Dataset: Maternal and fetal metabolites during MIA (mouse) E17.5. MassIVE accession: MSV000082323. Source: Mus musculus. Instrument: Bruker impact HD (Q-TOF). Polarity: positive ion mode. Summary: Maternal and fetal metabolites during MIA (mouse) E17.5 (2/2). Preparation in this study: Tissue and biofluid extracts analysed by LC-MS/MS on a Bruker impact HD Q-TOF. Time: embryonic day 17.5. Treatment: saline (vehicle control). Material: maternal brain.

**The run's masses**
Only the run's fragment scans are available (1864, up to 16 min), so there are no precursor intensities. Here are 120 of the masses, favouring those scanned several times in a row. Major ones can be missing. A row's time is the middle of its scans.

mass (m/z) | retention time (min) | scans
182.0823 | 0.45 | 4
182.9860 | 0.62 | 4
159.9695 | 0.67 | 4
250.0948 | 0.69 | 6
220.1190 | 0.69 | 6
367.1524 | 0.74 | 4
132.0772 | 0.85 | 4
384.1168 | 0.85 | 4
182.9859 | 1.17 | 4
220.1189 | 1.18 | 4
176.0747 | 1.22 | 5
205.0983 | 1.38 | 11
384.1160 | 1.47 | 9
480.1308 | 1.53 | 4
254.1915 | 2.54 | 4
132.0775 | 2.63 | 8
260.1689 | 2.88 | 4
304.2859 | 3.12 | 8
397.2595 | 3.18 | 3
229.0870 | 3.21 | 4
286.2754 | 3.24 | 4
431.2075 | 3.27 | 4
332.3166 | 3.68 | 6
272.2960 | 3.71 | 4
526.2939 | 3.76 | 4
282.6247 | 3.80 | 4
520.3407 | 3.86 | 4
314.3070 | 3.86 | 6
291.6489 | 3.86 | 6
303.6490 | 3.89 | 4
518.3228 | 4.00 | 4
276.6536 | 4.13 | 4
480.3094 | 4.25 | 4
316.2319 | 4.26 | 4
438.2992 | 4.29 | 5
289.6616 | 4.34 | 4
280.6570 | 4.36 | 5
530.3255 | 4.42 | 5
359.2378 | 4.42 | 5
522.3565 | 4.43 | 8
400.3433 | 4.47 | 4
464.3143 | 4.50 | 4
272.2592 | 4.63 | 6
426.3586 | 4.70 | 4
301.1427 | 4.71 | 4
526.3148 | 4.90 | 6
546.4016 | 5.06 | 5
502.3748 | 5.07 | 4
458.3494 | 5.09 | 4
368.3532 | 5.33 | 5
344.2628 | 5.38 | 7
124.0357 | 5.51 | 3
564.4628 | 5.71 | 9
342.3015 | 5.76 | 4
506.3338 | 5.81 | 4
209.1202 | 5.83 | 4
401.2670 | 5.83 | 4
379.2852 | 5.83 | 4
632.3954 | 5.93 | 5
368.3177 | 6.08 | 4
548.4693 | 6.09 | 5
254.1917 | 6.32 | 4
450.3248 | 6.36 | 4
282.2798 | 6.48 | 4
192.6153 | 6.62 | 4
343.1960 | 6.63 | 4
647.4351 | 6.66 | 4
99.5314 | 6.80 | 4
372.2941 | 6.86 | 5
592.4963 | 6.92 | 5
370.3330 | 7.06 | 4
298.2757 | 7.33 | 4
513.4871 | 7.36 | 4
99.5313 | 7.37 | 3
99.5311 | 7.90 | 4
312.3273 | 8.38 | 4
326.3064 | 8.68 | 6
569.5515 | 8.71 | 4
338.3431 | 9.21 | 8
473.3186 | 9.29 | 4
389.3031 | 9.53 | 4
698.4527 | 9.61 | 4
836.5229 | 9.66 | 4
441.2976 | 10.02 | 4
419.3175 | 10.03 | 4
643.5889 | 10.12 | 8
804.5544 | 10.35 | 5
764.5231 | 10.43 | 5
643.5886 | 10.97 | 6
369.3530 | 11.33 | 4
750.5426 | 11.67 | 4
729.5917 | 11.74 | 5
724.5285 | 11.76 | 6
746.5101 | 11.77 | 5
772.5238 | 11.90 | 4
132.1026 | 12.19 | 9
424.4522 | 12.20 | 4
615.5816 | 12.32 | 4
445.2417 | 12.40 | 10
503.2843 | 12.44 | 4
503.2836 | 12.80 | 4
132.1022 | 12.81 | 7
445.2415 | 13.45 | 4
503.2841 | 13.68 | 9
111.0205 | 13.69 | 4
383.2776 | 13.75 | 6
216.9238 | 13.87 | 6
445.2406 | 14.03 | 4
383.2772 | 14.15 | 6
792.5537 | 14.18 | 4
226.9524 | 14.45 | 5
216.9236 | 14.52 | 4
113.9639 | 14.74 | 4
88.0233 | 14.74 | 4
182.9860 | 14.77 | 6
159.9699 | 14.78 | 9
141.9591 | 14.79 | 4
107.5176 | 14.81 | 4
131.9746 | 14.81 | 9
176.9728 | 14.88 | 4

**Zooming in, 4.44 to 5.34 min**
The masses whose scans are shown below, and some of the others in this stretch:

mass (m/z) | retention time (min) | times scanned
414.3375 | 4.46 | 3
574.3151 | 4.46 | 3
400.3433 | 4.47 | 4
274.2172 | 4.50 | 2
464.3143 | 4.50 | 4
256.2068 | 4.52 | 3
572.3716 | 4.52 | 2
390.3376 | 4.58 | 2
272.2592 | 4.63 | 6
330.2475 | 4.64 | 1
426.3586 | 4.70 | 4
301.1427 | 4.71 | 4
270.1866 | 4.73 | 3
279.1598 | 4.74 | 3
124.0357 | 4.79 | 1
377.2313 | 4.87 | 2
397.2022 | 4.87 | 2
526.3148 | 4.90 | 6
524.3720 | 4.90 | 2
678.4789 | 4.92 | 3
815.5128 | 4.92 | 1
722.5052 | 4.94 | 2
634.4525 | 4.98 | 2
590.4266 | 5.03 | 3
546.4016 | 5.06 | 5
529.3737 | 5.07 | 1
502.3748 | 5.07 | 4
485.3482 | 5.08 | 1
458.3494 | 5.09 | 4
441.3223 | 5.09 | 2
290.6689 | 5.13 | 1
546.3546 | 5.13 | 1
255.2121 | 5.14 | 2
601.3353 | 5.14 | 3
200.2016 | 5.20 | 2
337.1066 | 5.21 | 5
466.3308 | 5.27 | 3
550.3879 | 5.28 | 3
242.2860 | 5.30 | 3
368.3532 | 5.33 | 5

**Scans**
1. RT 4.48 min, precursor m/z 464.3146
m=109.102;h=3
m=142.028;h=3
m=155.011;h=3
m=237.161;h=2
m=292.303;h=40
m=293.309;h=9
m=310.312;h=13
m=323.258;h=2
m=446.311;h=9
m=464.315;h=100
Assigned ions: 323.258 C20H35O3+, 310.312 C20H40NO+, 237.161 C11H26O3P+, 155.011 C3H8O5P+. The ion is C23H47NO6P+.

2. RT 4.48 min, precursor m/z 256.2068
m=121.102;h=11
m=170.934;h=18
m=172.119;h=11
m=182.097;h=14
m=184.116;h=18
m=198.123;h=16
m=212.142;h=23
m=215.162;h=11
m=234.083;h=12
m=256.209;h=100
No confident match or formula.

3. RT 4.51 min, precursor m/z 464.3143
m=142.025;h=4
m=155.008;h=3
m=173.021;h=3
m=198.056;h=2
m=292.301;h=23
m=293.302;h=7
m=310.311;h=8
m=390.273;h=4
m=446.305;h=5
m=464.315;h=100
A weak lead: LPE O-18:2, C23H46NO6P, [M+H]+. This scan alone may not settle the call.

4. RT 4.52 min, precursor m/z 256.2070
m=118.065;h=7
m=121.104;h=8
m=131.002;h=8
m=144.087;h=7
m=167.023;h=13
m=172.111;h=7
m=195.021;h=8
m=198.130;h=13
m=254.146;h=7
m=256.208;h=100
The ion is C18H26N+. Another ion of the same compound would help confirm this.

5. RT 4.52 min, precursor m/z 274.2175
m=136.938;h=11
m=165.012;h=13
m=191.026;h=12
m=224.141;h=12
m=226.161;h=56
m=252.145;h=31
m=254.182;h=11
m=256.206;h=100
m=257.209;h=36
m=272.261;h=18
Mass differences fit H2O to 256.206. The ion is C18H28NO+. Some main peaks are unassigned, so the spectrum may be mixed.

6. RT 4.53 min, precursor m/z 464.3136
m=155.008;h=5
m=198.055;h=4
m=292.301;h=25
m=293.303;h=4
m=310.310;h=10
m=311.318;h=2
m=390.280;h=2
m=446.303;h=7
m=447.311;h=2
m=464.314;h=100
Losses: H2O (water) to 446.303. Level 3: C23H46NO6P | [M+H]+ | LPE O-18:2 or isomer. Belongs to ether lysophosphatidylethanolamine.

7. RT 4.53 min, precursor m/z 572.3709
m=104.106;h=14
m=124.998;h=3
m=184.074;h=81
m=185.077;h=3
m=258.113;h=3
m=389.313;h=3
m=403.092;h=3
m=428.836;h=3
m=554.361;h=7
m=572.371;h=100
Fragments: 554.361 C30H53NO6P+, 184.074 C5H15NO4P+. [M+H]+ of LPC 22:4, C30H54NO7P (rule-based lipid annotation).

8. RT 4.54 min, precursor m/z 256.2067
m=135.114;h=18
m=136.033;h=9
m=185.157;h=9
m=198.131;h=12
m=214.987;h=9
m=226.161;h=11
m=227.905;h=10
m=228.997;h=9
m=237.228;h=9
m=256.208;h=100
No annotation.

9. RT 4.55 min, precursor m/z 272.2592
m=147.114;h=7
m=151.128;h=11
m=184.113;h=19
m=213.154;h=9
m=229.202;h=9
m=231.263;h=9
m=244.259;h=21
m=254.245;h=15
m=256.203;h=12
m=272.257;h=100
Ion formula probably C16H34NO2+.

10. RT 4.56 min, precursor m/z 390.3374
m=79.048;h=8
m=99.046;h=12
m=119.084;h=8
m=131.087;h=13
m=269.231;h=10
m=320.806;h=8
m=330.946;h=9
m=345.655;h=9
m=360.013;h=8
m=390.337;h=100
Ion formula probably C25H44NO2+. This scan alone may not settle the call.

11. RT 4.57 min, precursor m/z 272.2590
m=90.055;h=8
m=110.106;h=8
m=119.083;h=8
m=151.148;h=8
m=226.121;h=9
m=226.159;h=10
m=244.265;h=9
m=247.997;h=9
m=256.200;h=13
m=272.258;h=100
Mass differences fit CO to 244.265. The ion is C16H34NO2+.

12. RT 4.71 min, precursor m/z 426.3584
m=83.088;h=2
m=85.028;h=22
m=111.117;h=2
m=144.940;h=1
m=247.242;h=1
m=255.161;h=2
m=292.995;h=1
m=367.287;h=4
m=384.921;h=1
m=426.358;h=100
Peaks explained: 247.242 C18H31+, 111.117 C8H15+, 85.028 C4H5O2+. The ion is C25H48NO4+.

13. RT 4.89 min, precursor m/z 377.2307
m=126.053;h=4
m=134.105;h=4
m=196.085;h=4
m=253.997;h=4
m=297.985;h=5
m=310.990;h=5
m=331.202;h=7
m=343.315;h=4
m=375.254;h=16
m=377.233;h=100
Unassigned.

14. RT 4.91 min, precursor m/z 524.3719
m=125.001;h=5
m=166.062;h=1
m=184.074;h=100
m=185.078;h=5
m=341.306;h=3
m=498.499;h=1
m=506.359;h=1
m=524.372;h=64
The ion is C26H55NO7P+. Likely class: Glycerophospholipids.

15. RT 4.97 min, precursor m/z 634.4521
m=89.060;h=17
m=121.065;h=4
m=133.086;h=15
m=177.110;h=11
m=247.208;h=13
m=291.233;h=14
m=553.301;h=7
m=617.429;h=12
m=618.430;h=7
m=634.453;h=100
[M+NH4]+ of C33H60O10; best candidate, uncertain: Nonoxynol-9, CCCCCCCCCc1ccc(OCCOCCOCCOCCOCCOCCOCCOCCOCCO)cc1. This scan alone may not settle the call.
Candidates for C33H60O10 [M+NH4]+, with the chance of each: Nonoxynol-9, CCCCCCCCCc1ccc(OCCOCCOCCOCCOCCOCCOCCOCCOCCO)cc1: 52%; other: 48%

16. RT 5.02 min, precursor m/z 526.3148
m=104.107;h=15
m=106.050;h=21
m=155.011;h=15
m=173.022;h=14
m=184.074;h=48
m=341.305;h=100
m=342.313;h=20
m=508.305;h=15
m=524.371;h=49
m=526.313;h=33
Lipid LPS 18:0 (C24H48NO9P, [M+H]+); chains and positions are not fixed.

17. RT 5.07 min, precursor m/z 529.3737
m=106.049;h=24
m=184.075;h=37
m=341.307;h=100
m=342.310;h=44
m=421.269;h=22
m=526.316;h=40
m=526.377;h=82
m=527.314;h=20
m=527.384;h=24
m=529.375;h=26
Fragments with one fitting formula: 106.049 C3H8NO3+.

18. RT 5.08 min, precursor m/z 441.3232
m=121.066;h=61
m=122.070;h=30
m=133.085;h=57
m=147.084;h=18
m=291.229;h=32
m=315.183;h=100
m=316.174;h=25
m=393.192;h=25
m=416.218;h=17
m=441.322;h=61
Ion formula probably C25H45O6+. Some main peaks are unassigned, so the spectrum may be mixed.

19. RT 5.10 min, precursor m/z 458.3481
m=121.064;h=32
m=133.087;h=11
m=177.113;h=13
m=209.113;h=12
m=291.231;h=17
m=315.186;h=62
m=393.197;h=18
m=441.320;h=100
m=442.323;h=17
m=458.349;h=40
Mass differences fit NH3 to 441.320. The ion is C25H48NO6+. This scan alone may not settle the call.

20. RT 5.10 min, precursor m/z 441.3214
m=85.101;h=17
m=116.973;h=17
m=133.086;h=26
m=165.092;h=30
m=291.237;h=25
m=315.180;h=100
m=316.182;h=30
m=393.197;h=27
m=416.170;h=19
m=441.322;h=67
Fragments: 315.180 C16H27O6+, 165.092 C10H13O2+, 85.101 C6H13+. Ion formula probably C25H45O6+.

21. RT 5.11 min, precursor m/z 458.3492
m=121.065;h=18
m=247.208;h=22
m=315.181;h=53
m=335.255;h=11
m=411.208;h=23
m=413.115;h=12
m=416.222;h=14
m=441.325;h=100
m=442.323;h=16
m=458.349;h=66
The ion is C25H48NO6+. This scan alone may not settle the call.

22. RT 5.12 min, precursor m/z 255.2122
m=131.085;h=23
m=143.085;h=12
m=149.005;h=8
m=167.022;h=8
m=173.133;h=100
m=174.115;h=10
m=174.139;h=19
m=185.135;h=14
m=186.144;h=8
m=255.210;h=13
Ion formula probably C19H27+. This scan alone may not settle the call.
Candidates, with the chance of each: C=C1CCCC2(C)c3ccc(C(C)C)cc3CCC12 as [M+H]+: 22%; 18-Norabieta-8,11,13-trien-4-ol, CC(C)c1ccc2c(c1)CCC1C(C)(O)CCCC21C as [M+H-H2O]+: 18%; C=C1CCC(C)C2c3ccc(C(C)C)cc3CCC12 as [M+H]+: 4%; CC1=CCC2(C)c3ccc(C(C)C)cc3CCC2C1 as [M+H]+: 3%; other: 53%

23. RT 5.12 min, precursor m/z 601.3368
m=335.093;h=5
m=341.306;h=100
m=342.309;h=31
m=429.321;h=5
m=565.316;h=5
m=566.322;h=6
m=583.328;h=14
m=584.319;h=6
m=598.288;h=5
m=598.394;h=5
A weak lead: LPI 18:0, C27H53O12P, [M+H]+. This scan alone may not settle the call.

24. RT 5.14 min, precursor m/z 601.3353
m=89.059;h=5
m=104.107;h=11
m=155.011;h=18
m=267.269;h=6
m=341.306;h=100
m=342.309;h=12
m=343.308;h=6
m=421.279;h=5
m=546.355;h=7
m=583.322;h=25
Mass differences fit H2O to 583.322. Peaks explained: 421.279 C21H41O8+, 341.306 C21H41O3+, 267.269 C18H35O+, 155.011 C3H8O5P+, 89.059 C4H9O2+. Probably LPI 18:0, C27H53O12P, as [M+H]+.

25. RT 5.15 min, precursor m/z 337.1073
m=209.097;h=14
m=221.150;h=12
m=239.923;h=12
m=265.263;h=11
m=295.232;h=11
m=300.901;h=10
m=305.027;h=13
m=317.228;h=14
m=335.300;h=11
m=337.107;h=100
Ion formula probably C18H18NaO5+. This scan alone may not settle the call.

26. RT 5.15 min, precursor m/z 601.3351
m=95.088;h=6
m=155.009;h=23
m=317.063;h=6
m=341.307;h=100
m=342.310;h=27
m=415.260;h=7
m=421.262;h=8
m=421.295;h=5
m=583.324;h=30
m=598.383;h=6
Mass differences fit H2O to 583.324. Fragments: 583.324 C27H52O11P+, 421.295 C25H41O5+, 341.307 C21H41O3+, 317.063 C9H18O10P+. Probably LPI 18:0, C27H53O12P, as [M+H]+.

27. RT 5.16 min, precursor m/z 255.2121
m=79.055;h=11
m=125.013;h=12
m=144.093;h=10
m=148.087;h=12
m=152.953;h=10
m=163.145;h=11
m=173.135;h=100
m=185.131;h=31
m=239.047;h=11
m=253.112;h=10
Ion formula probably C19H27+. This scan alone may not settle the call. Some main peaks are unassigned, so the spectrum may be mixed.

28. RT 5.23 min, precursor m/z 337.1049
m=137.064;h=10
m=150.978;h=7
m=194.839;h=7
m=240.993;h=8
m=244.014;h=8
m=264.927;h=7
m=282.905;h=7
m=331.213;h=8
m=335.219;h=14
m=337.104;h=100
Ion formula probably C18H18NaO5+. This scan alone may not settle the call.

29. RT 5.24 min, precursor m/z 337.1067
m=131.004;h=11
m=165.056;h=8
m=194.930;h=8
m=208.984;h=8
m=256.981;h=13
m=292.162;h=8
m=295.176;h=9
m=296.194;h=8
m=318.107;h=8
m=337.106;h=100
Ion formula probably C18H18NaO5+. This scan alone may not settle the call.

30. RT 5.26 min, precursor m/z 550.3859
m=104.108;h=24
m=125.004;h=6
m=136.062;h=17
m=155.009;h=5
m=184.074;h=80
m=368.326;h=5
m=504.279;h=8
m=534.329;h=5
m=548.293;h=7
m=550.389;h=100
Assigned product ions: 184.074 C5H15NO4P+, 104.108 C5H14NO+. Lipid: LPC 20:1 (C28H56NO7P, [M+H]+).

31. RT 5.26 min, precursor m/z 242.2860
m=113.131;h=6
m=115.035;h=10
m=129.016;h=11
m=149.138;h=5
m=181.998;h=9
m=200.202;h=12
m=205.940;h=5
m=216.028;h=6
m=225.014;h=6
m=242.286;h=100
Ion formula probably C16H36N+. This scan alone may not settle the call.

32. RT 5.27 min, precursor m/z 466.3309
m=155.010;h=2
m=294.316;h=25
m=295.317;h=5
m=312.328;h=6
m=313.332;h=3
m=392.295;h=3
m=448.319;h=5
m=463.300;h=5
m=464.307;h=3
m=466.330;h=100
Mass differences fit H2O to 448.319. A weak lead: LPE O-18:1, C23H48NO6P, [M+H]+. This scan alone may not settle the call.

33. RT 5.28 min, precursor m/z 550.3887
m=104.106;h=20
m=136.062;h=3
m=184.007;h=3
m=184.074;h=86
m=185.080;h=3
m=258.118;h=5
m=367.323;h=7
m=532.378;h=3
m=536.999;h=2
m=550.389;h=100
Peaks explained: 367.323 C23H43O3+, 184.074 C5H15NO4P+. LPC 20:1, C28H56NO7P, [M+H]+; lysophosphatidylcholine by its class-specific fragments.

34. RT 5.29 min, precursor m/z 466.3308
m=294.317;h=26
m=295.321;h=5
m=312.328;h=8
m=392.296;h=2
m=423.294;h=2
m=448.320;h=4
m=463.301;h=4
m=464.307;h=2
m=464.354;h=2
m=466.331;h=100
Mass differences fit H2O to 448.320. A weak lead: LPE O-18:1, C23H48NO6P, [M+H]+. This scan alone may not settle the call.

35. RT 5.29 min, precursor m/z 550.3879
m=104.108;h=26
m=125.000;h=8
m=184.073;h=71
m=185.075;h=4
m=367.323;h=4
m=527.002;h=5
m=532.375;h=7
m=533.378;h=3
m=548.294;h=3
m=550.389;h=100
Peaks explained: 532.375 C28H55NO6P+, 184.073 C5H15NO4P+, 125.000 C2H6O4P+. Level 3: LPC 20:1 | C28H56NO7P | [M+H]+.

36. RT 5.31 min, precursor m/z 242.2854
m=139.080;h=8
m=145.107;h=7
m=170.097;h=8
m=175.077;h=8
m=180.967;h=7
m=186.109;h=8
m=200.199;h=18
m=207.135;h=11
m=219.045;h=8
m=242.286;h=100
Ion formula probably C16H36N+.

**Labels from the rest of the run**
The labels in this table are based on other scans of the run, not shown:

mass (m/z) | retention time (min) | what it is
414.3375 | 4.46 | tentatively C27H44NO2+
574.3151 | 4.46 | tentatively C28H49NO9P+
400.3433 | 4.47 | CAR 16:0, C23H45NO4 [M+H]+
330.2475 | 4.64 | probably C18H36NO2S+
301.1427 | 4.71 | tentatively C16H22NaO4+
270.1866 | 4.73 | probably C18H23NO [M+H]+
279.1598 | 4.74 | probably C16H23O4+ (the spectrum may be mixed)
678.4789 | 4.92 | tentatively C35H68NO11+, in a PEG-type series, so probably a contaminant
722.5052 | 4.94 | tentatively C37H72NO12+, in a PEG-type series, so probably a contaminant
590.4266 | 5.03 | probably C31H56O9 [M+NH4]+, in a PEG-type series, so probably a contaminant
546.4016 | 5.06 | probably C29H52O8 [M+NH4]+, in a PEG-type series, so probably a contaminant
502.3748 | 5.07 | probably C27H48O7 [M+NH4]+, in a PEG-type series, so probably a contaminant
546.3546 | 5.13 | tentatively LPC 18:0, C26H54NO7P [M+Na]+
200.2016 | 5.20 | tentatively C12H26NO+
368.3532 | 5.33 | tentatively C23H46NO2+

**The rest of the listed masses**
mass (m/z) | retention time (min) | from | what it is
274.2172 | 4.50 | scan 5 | probably C18H28NO+ (the spectrum may be mixed)
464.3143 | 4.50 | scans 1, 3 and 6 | tentatively LPE O-18:2, C23H46NO6P [M+H]+
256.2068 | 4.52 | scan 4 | probably C18H26N+
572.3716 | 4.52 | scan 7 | LPC 22:4, C30H54NO7P [M+H]+
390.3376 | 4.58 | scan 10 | tentatively C25H44NO2+
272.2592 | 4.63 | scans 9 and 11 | tentatively C16H34NO2+
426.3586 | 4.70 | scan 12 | C25H48NO4+
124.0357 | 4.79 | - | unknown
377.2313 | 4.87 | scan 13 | unknown
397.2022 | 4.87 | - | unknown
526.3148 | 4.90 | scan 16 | LPS 18:0, C24H48NO9P [M+H]+
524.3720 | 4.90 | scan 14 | C26H55NO7P+
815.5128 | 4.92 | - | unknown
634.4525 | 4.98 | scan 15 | tentatively Nonoxynol-9, C33H60O10 [M+NH4]+, usually a lab contaminant
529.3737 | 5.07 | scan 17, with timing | probably [M+H]+ of the molecule that gives 546.4016 (C29H52O8), in a PEG-type series, so probably a contaminant
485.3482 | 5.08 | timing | probably [M+H]+ of the molecule that gives 502.3748 (C27H48O7), in a PEG-type series, so probably a contaminant
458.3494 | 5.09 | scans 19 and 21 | probably C25H48NO6+, in a PEG-type series, so probably a contaminant
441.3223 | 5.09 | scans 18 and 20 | tentatively C25H45O6+ (the spectrum may be mixed)
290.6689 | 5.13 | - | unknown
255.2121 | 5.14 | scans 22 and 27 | tentatively C19H27+
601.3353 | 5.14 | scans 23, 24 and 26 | likely LPI 18:0, C27H53O12P [M+H]+
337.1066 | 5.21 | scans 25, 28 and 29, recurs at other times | tentatively C18H18NaO5+ (perhaps background, or a peak's tail)
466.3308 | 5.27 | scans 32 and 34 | tentatively LPE O-18:1, C23H48NO6P [M+H]+
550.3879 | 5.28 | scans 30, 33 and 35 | LPC 20:1, C28H56NO7P [M+H]+
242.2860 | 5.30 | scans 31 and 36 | tentatively C16H36N+

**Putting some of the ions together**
- At 5.06 min, 2 masses probably come from one molecule, C29H52O8, in a PEG-type series, so probably a contaminant: 546.4016 [M+NH4]+ and 529.3737 [M+H]+.
- At 5.07 min, 2 masses probably come from one molecule, C27H48O7, in a PEG-type series, so probably a contaminant: 502.3748 [M+NH4]+ and 485.3482 [M+H]+.